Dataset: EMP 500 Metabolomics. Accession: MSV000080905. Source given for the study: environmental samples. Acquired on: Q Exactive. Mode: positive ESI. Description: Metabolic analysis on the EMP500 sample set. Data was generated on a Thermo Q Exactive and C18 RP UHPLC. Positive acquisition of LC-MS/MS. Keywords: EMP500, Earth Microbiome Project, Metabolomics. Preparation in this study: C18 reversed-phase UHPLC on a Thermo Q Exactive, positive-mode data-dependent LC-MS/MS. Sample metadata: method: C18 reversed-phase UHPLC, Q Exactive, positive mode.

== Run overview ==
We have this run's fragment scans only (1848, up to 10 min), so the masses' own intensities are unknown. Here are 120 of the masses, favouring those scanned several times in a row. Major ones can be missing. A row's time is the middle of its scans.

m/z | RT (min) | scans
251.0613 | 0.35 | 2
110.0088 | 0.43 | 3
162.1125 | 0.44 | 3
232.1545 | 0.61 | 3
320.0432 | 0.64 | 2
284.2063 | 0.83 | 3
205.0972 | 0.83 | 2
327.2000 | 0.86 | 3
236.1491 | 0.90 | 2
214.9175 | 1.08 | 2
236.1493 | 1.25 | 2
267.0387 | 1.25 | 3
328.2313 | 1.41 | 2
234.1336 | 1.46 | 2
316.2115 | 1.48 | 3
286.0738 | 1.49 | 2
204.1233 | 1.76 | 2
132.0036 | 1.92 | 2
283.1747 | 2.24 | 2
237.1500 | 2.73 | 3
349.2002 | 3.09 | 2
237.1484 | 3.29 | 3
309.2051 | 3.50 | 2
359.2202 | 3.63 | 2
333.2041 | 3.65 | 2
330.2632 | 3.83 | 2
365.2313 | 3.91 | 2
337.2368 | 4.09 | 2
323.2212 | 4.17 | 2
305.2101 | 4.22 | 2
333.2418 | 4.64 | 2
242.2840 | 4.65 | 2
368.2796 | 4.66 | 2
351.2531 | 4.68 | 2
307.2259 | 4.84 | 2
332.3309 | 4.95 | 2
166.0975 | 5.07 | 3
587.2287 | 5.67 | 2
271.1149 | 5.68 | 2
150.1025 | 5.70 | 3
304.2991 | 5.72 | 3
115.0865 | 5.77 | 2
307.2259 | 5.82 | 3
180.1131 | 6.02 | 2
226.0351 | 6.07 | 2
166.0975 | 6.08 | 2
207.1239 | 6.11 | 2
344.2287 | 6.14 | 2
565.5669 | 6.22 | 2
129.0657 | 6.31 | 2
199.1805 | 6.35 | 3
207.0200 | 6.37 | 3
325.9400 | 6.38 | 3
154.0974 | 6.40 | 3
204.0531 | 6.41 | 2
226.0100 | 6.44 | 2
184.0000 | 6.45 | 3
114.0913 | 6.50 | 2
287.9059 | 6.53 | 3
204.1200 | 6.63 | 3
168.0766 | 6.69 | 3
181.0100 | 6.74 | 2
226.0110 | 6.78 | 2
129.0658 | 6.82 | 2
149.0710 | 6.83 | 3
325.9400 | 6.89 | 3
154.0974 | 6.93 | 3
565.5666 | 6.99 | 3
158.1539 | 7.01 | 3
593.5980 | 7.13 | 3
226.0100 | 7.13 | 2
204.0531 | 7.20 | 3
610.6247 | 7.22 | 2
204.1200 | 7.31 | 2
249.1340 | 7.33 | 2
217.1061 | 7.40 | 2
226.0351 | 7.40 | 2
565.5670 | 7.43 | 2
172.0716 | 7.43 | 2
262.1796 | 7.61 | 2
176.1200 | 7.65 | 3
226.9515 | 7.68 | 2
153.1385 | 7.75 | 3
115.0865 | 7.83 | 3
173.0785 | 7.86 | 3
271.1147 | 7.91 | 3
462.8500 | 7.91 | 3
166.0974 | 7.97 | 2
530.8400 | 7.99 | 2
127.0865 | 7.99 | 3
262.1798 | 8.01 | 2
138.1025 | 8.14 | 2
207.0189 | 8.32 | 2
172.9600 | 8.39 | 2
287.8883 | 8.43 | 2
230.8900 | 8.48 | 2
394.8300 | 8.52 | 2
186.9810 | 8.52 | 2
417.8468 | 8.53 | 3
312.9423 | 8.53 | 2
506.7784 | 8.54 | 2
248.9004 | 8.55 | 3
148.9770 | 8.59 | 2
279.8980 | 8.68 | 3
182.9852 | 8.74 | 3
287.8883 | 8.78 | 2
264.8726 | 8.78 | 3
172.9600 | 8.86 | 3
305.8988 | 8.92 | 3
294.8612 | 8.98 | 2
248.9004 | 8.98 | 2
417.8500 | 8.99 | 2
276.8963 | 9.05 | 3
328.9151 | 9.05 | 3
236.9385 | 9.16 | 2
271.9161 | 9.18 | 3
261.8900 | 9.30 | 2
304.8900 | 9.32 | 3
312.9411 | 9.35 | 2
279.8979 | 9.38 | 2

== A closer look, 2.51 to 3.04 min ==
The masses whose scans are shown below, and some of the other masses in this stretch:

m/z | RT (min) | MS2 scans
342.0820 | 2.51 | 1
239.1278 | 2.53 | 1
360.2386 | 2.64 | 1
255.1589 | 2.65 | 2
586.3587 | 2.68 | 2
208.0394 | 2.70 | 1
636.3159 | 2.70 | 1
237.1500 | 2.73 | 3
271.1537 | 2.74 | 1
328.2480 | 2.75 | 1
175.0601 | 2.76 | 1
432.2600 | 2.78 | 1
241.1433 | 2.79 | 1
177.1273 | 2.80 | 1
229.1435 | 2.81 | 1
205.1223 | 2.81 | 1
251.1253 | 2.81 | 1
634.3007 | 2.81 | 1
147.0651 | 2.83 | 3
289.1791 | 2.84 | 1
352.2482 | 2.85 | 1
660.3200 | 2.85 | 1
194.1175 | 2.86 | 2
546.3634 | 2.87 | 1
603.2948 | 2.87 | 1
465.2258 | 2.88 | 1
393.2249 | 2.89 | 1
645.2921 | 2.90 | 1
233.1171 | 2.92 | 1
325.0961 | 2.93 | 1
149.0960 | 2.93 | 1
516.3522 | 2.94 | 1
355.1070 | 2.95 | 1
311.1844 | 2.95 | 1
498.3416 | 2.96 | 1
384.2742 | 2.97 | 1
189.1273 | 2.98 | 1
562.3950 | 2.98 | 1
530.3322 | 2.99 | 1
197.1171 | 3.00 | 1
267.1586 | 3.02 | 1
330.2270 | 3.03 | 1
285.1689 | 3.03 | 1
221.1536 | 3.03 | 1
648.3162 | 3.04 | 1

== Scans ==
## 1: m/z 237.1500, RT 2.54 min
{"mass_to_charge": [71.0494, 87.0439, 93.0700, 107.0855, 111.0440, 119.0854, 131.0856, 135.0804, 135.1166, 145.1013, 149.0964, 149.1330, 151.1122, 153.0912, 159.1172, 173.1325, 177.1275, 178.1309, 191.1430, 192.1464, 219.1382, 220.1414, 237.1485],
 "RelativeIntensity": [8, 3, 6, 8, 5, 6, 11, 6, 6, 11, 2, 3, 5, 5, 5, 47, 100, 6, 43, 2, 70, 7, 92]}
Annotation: The ion is C14H21O3+. Estimated probability 1.00.
Fragment ions: 71.0494 C4H7O+ | 93.0700 C7H9+ | 107.0855 C8H11+ | 111.0440 C6H7O2+ | 119.0854 C9H11+ | 131.0856 C10H11+ | 135.0804 C9H11O+ | 135.1166 C10H15+ | 145.1013 C11H13+ loss of C3H8O3 | 151.1122 C10H15O+ loss of C4H6O2 | 153.0912 C9H13O2+ loss of C5H8O | 159.1172 C12H15+ loss of C2H6O3 | 173.1325 C13H17+ loss of CH2O2 + H2O | 177.1275 C12H17O+ loss of C2H4O2 | 191.1430 C13H19O+ loss of CH2O2 | 219.1382 C14H19O2+ loss of H2O | 237.1485 C14H21O3+ precursor

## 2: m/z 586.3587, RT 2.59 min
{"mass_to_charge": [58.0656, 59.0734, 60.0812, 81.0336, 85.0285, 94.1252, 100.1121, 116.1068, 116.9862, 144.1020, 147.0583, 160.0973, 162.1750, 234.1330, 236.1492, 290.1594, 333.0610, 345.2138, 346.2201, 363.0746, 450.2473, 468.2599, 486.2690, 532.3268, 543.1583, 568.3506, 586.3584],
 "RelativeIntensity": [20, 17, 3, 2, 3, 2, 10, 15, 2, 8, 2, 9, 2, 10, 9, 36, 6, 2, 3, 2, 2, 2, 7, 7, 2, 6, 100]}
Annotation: Ranked ion formulas (unconfirmed): C30H52NO10+ 0.74. If right, neutral C30H51NO10, [M+H]+. Under C30H52NO10+: assigned ions: 568.3506 C30H50NO9+, 532.3268 C30H46NO7+, 486.2690 C24H40NO9+, 468.2599 C24H38NO8+, 346.2201 C17H32NO6+, 290.1594 C13H24NO6+, 236.1492 C10H22NO5+, 234.1330 C10H20NO5+, 160.0973 C7H14NO3+, 144.1020 C7H14NO2+, 116.1068 C6H14NO+, 100.1121 C6H14N+, 85.0285 C4H5O2+, 81.0336 C5H5O+, 60.0812 C3H10N+, 58.0656 C3H8N+. Losses from the precursor: H2O to 568.3506, 3 H2O to 532.3268.

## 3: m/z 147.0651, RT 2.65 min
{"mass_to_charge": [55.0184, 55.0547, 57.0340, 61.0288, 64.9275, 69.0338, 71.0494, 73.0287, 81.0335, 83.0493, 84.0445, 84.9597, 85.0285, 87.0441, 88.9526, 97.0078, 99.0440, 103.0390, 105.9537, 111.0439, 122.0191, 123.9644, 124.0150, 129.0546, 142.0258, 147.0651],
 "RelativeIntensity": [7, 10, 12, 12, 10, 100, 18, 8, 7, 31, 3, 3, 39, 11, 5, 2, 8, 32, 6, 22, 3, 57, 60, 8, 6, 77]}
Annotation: The ion is C6H11O4+. Estimated probability 1.00.
Fragment ions: 55.0184 C3H3O+ loss of C3H8O3 | 55.0547 C4H7+ loss of C2H4O4 | 57.0340 C3H5O+ loss of C3H6O3 | 61.0288 C2H5O2+ loss of C4H6O2 | 69.0338 C4H5O+ loss of C2H6O3 | 71.0494 C4H7O+ loss of C2H4O3 | 73.0287 C3H5O2+ loss of C3H6O2 | 81.0335 C5H5O+ | 83.0493 C5H7O+ loss of CH2O2 + H2O | 85.0285 C4H5O2+ loss of C2H6O2 | 87.0441 C4H7O2+ loss of C2H4O2 | 99.0440 C5H7O2+ loss of CH4O2 | 103.0390 C4H7O3+ loss of C2H4O | 111.0439 C6H7O2+ loss of 2 H2O | 129.0546 C6H9O3+ loss of H2O | 147.0651 C6H11O4+ precursor
Structure candidates, most likely first: 21% Isosorbide, OC1COC2C(O)COC12 as [M+H]+ | 8% 1,5-anhydro-glucitol, OCC1OCC(O)C(O)C1O as [M+H-H2O]+ | 7% Arabino-2-deoxyhexose, OCC1OC(O)CC(O)C1O as [M+H-H2O]+ | 5% 2-[(1R)-1,2-dihydroxyethyl]oxolane-3,4-diol, OCC(O)C1OCC(O)C1O as [M+H-H2O]+ | 3% 5-[(1R)-1,2-dihydroxyethyl]oxolane-2,4-diol, OCC(O)C1OC(O)CC1O as [M+H-H2O]+ | 56% not listed

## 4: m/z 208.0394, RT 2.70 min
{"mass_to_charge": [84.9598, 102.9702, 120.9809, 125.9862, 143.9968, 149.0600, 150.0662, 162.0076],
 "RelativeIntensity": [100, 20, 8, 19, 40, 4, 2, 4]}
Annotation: Probably not a sample metabolite as such: calcium adduct ion, CaC7H10N3O2+. Estimated probability 0.80.

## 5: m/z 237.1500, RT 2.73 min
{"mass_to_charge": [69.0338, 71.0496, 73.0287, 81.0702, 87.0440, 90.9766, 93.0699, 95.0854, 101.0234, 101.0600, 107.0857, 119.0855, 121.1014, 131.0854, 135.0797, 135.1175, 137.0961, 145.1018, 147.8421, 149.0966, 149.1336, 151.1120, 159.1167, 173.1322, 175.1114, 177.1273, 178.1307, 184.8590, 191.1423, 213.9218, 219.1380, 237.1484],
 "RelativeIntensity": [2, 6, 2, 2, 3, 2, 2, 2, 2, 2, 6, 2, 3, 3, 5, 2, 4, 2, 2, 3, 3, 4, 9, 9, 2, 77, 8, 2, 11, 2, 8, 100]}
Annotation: Ion C14H21O3+, likely [M+H]+ of C14H20O3; structure open. Estimated probability 0.74.
Fragment ions: 71.0496 C4H7O+ | 107.0857 C8H11+ | 131.0854 C10H11+ | 135.0797 C9H11O+ | 137.0961 C9H13O+ | 149.0966 C10H13O+ loss of C4H8O2 | 151.1120 C10H15O+ loss of C4H6O2 | 159.1167 C12H15+ loss of C2H6O3 | 173.1322 C13H17+ loss of CH2O2 + H2O | 177.1273 C12H17O+ loss of C2H4O2 | 191.1423 C13H19O+ loss of CH2O2 | 219.1380 C14H19O2+ loss of H2O | 237.1484 C14H21O3+ precursor

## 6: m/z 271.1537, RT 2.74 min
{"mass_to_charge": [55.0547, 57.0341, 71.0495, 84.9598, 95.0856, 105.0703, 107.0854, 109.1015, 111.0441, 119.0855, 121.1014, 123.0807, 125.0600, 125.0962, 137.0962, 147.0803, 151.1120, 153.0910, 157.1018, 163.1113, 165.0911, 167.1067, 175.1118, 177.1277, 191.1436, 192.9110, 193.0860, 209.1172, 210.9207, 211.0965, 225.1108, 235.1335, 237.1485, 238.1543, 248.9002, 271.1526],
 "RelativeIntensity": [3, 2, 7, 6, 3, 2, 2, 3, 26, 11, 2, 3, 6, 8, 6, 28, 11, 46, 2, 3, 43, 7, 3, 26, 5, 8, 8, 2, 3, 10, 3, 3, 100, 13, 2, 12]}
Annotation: Ion C14H23O5+, likely [M+H]+ of C14H22O5; structure open. Estimated probability 0.79.
Fragment ions: 71.0495 C4H7O+ | 111.0441 C6H7O2+ | 119.0855 C9H11+ | 125.0600 C7H9O2+ | 125.0962 C8H13O+ | 137.0962 C9H13O+ | 147.0803 C10H11O+ | 151.1120 C10H15O+ | 153.0910 C9H13O2+ | 165.0911 C10H13O2+ | 167.1067 C10H15O2+ | 177.1277 C12H17O+ loss of C2H6O4 | 191.1436 C13H19O+ loss of CH4O4 | 193.0860 C11H13O3+ | 211.0965 C11H15O4+ loss of C3H8O | 271.1526 C14H23O5+ precursor

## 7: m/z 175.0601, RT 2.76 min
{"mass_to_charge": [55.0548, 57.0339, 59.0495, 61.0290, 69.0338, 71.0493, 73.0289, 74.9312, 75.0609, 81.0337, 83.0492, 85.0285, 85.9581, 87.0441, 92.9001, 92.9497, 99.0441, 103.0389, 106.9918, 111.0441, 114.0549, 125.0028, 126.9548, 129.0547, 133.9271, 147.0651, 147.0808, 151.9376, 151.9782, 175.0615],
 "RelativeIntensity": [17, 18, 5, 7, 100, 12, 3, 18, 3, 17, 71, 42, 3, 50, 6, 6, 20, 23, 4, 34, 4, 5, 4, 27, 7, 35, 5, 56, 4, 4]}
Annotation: Ion C7H11O5+, likely [M+H]+ of C7H10O5; structure open. Estimated probability 0.73.
Fragment ions: 55.0548 C4H7+ | 57.0339 C3H5O+ | 59.0495 C3H7O+ | 61.0290 C2H5O2+ | 69.0338 C4H5O+ | 71.0493 C4H7O+ | 81.0337 C5H5O+ loss of C2H6O4 | 83.0492 C5H7O+ loss of C2H4O4 | 85.0285 C4H5O2+ loss of C3H6O3 | 87.0441 C4H7O2+ loss of C3H4O3 | 99.0441 C5H7O2+ loss of C2H4O3 | 103.0389 C4H7O3+ loss of C3H4O2 | 111.0441 C6H7O2+ loss of CH2O2 + H2O | 129.0547 C6H9O3+ loss of CH2O2 | 147.0651 C6H11O4+ loss of CO | 175.0615 C7H11O5+ precursor
Structure candidates, most likely first: 41% O=COC1COC2C(O)COC12 as [M+H]+ | 6% [2-(3,4-dihydroxyoxolan-2-yl)-2-hydroxyethyl] formate, O=COCC(O)C1OCC(O)C1O as [M+H-H2O]+ | 6% 3,5,10,11-tetraoxatricyclo[6.2.1.02,6]undecan-7-ol, OC1C2COC(O2)C2OCOC12 as [M+H]+ | 47% not listed

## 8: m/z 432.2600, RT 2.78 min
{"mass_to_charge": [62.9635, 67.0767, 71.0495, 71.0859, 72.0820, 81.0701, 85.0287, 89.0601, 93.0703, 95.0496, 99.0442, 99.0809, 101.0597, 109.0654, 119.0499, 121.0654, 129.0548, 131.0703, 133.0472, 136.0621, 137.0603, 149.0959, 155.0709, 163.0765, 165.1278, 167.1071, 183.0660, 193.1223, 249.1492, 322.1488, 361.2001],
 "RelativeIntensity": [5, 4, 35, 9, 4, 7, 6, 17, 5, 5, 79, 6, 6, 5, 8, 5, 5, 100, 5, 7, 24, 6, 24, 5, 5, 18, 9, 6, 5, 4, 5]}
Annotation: Tentative composition C21H38NO8+. A better scan would help confirm this. Estimated probability 0.75.
Fragment ions: 71.0495 C4H7O+ | 71.0859 C5H11+ | 81.0701 C6H9+ | 85.0287 C4H5O2+ | 89.0601 C4H9O2+ | 93.0703 C7H9+ | 95.0496 C6H7O+ | 99.0442 C5H7O2+ | 99.0809 C6H11O+ | 101.0597 C5H9O2+ | 109.0654 C7H9O+ | 119.0499 C8H7O+ | 121.0654 C8H9O+ | 129.0548 C6H9O3+ | 131.0703 C6H11O3+ | 137.0603 C8H9O2+ | 149.0959 C10H13O+ | 155.0709 C8H11O3+ | 163.0765 C10H11O2+ | 165.1278 C11H17O+ | 167.1071 C10H15O2+ | 183.0660 C9H11O4+ | 193.1223 C12H17O2+ | 322.1488 C13H24NO8+ | 361.2001 C21H29O5+

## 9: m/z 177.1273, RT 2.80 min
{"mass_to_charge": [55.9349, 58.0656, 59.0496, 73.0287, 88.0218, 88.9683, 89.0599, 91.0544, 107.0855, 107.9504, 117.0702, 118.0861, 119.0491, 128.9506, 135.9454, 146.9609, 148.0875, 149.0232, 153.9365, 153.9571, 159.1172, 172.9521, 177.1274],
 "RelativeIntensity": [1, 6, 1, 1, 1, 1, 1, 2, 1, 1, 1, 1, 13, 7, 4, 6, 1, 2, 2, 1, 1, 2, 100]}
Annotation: The ion is C12H17O+.

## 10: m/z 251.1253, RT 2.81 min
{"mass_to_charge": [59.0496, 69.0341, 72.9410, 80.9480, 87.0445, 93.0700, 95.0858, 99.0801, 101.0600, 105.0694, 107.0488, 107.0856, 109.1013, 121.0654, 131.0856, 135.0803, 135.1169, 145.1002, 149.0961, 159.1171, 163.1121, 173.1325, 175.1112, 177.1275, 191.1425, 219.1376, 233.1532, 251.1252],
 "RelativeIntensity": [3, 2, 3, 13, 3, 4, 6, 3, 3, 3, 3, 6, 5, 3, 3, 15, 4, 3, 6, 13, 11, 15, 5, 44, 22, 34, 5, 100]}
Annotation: Tentative composition C12H20NaO4+. Estimated probability 0.68.
Fragment ions: 59.0496 C3H7O+ | 69.0341 C4H5O+ | 87.0445 C4H7O2+ | 93.0700 C7H9+ | 95.0858 C7H11+ | 99.0801 C6H11O+ | 101.0600 C5H9O2+ | 105.0694 C8H9+ | 107.0488 C7H7O+ | 107.0856 C8H11+ | 109.1013 C8H13+ | 121.0654 C8H9O+ | 131.0856 C10H11+ | 135.0803 C9H11O+ | 135.1169 C10H15+ | 145.1002 C11H13+ | 149.0961 C10H13O+ | 159.1171 C12H15+ | 163.1121 C11H15O+ | 175.1112 C12H15O+ | 177.1275 C12H17O+ | 251.1252 C12H20NaO4+ precursor

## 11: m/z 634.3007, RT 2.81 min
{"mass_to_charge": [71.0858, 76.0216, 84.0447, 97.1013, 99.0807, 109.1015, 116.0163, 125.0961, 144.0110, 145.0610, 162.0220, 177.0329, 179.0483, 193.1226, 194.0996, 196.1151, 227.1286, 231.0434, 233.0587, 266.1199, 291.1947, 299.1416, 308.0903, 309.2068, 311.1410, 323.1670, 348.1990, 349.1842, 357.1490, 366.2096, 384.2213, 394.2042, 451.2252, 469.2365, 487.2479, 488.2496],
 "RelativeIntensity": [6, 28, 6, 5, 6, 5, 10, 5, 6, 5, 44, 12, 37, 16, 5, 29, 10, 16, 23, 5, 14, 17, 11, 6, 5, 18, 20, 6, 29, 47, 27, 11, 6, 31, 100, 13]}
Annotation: Ion C28H48N3O11S+, likely [M+H]+ of C28H47N3O11S; structure open. Estimated probability 0.80. Likely class: Carboxylic acids and derivatives.
Fragment ions: 71.0858 C5H11+ | 76.0216 C2H6NS+ | 84.0447 C4H6NO+ | 97.1013 C7H13+ | 99.0807 C6H11O+ | 109.1015 C8H13+ | 116.0163 C4H6NOS+ | 125.0961 C8H13O+ | 144.0110 C5H6NO2S+ | 145.0610 C5H9N2O3+ | 162.0220 C5H8NO3S+ | 193.1226 C12H17O2+ | 194.0996 C11H16NS+ | 196.1151 C11H18NS+ | 227.1286 C12H19O4+ | 266.1199 C14H20NO2S+ | 291.1947 C18H27O3+ | 309.2068 C18H29O4+ | 323.1670 C18H27O3S+ | 348.1990 C20H30NO2S+ | 366.2096 C20H32NO3S+ | 394.2042 C21H32NO4S+ | 487.2479 C23H39N2O7S+

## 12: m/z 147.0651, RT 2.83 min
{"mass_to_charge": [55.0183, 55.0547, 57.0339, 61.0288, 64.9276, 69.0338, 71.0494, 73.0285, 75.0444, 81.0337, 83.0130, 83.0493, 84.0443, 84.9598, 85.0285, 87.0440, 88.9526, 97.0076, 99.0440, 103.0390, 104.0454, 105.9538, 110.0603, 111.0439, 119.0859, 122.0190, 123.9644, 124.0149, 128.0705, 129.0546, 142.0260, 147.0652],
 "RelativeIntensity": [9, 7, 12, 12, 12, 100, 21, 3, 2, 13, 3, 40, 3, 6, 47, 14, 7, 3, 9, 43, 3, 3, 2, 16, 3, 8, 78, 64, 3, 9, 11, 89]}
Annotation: The ion is C6H11O4+. Estimated probability 1.00.
Fragment ions: 55.0183 C3H3O+ loss of C3H8O3 | 55.0547 C4H7+ loss of C2H4O4 | 57.0339 C3H5O+ loss of C3H6O3 | 61.0288 C2H5O2+ loss of C4H6O2 | 69.0338 C4H5O+ loss of C2H6O3 | 71.0494 C4H7O+ loss of C2H4O3 | 81.0337 C5H5O+ | 83.0493 C5H7O+ loss of CH2O2 + H2O | 85.0285 C4H5O2+ loss of C2H6O2 | 87.0440 C4H7O2+ loss of C2H4O2 | 99.0440 C5H7O2+ loss of CH4O2 | 103.0390 C4H7O3+ loss of C2H4O | 111.0439 C6H7O2+ loss of 2 H2O | 129.0546 C6H9O3+ loss of H2O | 147.0652 C6H11O4+ precursor
Structure candidates, most likely first: 21% Isosorbide, OC1COC2C(O)COC12 as [M+H]+ | 8% 1,5-anhydro-glucitol, OCC1OCC(O)C(O)C1O as [M+H-H2O]+ | 7% Arabino-2-deoxyhexose, OCC1OC(O)CC(O)C1O as [M+H-H2O]+ | 5% 2-[(1R)-1,2-dihydroxyethyl]oxolane-3,4-diol, OCC(O)C1OCC(O)C1O as [M+H-H2O]+ | 3% 5-[(1R)-1,2-dihydroxyethyl]oxolane-2,4-diol, OCC(O)C1OC(O)CC1O as [M+H-H2O]+ | 56% not listed

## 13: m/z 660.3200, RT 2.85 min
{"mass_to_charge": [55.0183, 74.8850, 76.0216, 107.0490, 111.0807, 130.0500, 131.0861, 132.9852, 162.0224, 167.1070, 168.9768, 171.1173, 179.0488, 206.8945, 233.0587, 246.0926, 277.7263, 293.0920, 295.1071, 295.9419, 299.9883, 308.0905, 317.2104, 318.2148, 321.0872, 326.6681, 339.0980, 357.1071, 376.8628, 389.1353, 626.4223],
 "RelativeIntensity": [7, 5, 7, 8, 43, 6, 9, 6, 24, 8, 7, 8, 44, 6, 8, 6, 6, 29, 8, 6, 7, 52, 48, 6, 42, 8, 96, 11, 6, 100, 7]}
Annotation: Small ions: 171.1173 C13H15+, 131.0861 C10H11+, 130.0500 C5H8NO3+, 55.0183 C3H3O+.

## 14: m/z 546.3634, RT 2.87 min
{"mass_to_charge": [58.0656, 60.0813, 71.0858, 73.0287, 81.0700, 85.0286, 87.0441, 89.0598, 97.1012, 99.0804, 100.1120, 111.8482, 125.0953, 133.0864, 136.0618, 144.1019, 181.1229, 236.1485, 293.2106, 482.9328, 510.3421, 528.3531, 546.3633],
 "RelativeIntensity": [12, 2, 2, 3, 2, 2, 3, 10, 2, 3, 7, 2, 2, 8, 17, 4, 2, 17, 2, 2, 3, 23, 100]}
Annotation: Losses from the precursor: H2O to 528.3531, 2 H2O to 510.3421. Small ions: 133.0864 C6H13O3+, 100.1120 C6H14N+, 97.1012 C7H13+, 89.0598 C4H9O2+, 87.0441 C4H7O2+, 85.0286 C4H5O2+, 81.0700 C6H9+, 73.0287 C3H5O2+, 71.0858 C5H11+, 60.0813 C3H10N+, 58.0656 C3H8N+.

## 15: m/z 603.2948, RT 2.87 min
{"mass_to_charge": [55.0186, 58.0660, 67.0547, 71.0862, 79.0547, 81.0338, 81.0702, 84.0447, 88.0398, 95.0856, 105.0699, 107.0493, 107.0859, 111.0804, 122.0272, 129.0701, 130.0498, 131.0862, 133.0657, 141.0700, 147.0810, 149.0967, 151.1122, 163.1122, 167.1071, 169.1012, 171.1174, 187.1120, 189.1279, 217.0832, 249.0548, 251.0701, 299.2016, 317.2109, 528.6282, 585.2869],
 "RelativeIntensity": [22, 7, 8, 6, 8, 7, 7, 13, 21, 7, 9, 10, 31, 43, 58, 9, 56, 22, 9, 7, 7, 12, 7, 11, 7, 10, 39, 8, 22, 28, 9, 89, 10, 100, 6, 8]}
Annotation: Small ions: 171.1174 C13H15+, 169.1012 C13H13+, 163.1122 C11H15O+, 151.1122 C10H15O+, 149.0967 C10H13O+, 141.0700 C11H9+, 131.0862 C10H11+, 130.0498 C5H8NO3+, 129.0701 C10H9+, 107.0859 C8H11+, 105.0699 C8H9+, 95.0856 C7H11+, 88.0398 C3H6NO2+, 84.0447 C4H6NO+, 81.0702 C6H9+, 79.0547 C6H7+, 71.0862 C5H11+, 67.0547 C5H7+, 58.0660 C3H8N+, 55.0186 C3H3O+.

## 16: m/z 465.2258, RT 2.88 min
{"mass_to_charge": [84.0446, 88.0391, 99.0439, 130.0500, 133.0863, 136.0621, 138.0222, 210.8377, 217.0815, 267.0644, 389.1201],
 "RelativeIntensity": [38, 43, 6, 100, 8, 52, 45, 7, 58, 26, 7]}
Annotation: Tentative composition C23H38NaO6S+. Another ion of the same compound would help confirm this. Much of the strong signal is not assigned to this ion.

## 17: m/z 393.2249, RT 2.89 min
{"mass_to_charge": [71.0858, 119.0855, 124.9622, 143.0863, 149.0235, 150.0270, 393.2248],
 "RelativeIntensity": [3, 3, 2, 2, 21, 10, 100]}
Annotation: Ion C22H33O6+, likely [M+H]+ of C22H32O6; structure open. Estimated probability 0.81.
Fragment ions: 71.0858 C5H11+ | 119.0855 C9H11+ | 143.0863 C11H11+ | 149.0235 C8H5O3+ | 393.2248 C22H33O6+ precursor

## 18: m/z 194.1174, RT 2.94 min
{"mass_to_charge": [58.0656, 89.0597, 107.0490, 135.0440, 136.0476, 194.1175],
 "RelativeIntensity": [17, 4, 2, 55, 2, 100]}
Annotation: Ion C11H16NO2+, likely [M]+ of C11H16NO2; structure open. Estimated probability 0.88.
Fragment ions: 58.0656 C3H8N+ | 135.0440 C8H7O2+ loss of C3H9N | 194.1175 C11H16NO2+ precursor
Structure candidates for C11H16NO2 [M]+, most likely first: 57% (4-carboxyphenyl)methyl-trimethylazanium, C[N+](C)(C)Cc1ccc(C(=O)O)cc1 | 6% (3-carboxyphenyl)methyl-trimethylazanium, C[N+](C)(C)Cc1cccc(C(=O)O)c1 | 37% not listed

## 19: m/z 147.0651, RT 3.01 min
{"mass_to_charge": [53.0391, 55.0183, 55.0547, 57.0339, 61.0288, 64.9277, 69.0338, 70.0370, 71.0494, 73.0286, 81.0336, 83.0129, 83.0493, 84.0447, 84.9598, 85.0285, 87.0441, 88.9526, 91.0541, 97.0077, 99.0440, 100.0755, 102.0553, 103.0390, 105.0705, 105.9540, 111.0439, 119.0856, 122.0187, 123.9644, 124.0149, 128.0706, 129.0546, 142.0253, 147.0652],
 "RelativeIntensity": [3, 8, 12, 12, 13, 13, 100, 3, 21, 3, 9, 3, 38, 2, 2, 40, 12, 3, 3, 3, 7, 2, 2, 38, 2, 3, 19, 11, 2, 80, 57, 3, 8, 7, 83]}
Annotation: The ion is C6H11O4+. Estimated probability 1.00.
Fragment ions: 55.0183 C3H3O+ loss of C3H8O3 | 55.0547 C4H7+ loss of C2H4O4 | 57.0339 C3H5O+ loss of C3H6O3 | 61.0288 C2H5O2+ loss of C4H6O2 | 69.0338 C4H5O+ loss of C2H6O3 | 71.0494 C4H7O+ loss of C2H4O3 | 81.0336 C5H5O+ | 83.0493 C5H7O+ loss of CH2O2 + H2O | 85.0285 C4H5O2+ loss of C2H6O2 | 87.0441 C4H7O2+ loss of C2H4O2 | 99.0440 C5H7O2+ loss of CH4O2 | 103.0390 C4H7O3+ loss of C2H4O | 111.0439 C6H7O2+ loss of 2 H2O | 129.0546 C6H9O3+ loss of H2O | 147.0652 C6H11O4+ precursor
Structure candidates, most likely first: 21% Isosorbide, OC1COC2C(O)COC12 as [M+H]+ | 8% 1,5-anhydro-glucitol, OCC1OCC(O)C(O)C1O as [M+H-H2O]+ | 7% Arabino-2-deoxyhexose, OCC1OC(O)CC(O)C1O as [M+H-H2O]+ | 5% 2-[(1R)-1,2-dihydroxyethyl]oxolane-3,4-diol, OCC(O)C1OCC(O)C1O as [M+H-H2O]+ | 3% 5-[(1R)-1,2-dihydroxyethyl]oxolane-2,4-diol, OCC(O)C1OC(O)CC1O as [M+H-H2O]+ | 56% not listed

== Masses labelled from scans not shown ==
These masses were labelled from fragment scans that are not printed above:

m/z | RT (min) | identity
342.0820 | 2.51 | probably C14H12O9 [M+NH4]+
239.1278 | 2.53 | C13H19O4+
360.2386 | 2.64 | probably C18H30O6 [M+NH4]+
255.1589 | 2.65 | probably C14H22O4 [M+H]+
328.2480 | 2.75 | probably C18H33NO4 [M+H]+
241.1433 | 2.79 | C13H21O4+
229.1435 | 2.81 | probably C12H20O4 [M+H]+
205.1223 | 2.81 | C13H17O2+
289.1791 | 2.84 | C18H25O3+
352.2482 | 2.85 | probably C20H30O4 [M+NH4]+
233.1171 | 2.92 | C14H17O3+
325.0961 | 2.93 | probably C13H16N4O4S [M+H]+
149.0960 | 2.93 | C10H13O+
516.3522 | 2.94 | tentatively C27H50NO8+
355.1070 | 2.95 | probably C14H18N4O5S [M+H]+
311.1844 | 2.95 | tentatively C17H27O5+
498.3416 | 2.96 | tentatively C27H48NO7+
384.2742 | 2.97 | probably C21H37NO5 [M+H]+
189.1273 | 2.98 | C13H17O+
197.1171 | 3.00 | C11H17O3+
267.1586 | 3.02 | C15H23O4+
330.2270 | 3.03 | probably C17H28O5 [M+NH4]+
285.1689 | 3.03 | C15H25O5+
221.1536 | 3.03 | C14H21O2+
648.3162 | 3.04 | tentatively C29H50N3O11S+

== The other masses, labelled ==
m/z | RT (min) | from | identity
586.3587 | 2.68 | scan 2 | unassigned
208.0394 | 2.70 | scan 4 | probably a calcium adduct ion
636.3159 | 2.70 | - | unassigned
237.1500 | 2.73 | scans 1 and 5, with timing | probably [M+H-H2O]+ of the molecule that gives 255.1589 (C14H22O4)
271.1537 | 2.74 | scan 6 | probably C14H22O5 [M+H]+
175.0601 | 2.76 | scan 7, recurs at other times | probably C7H10O5 [M+H]+ (perhaps background, or a peak's tail)
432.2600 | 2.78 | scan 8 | tentatively C21H38NO8+
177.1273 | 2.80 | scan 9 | probably C12H17O+
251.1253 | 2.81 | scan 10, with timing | probably [M+Na]+ of the molecule that gives 229.1435 (C12H20O4)
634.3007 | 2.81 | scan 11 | probably C28H47N3O11S [M+H]+
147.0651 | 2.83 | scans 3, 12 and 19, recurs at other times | C6H11O4+ (perhaps background, or a peak's tail)
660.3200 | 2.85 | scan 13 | unassigned
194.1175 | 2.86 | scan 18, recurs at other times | probably C11H16NO2 [M]+ (perhaps background, or a peak's tail)
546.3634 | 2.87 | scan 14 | unassigned
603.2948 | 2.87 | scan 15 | unassigned
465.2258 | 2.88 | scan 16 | tentatively C23H38NaO6S+ (the spectrum may be mixed)
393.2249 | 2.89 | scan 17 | probably C22H32O6 [M+H]+
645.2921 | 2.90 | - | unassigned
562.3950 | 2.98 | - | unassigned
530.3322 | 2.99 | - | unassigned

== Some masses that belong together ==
- At 2.65 min, 2 masses probably come from one molecule, C14H22O4: 255.1589 [M+H]+ and 237.1500 [M+H-H2O]+.
- At 2.81 min, 2 masses probably come from one molecule, C12H20O4: 229.1435 [M+H]+ and 251.1253 [M+Na]+.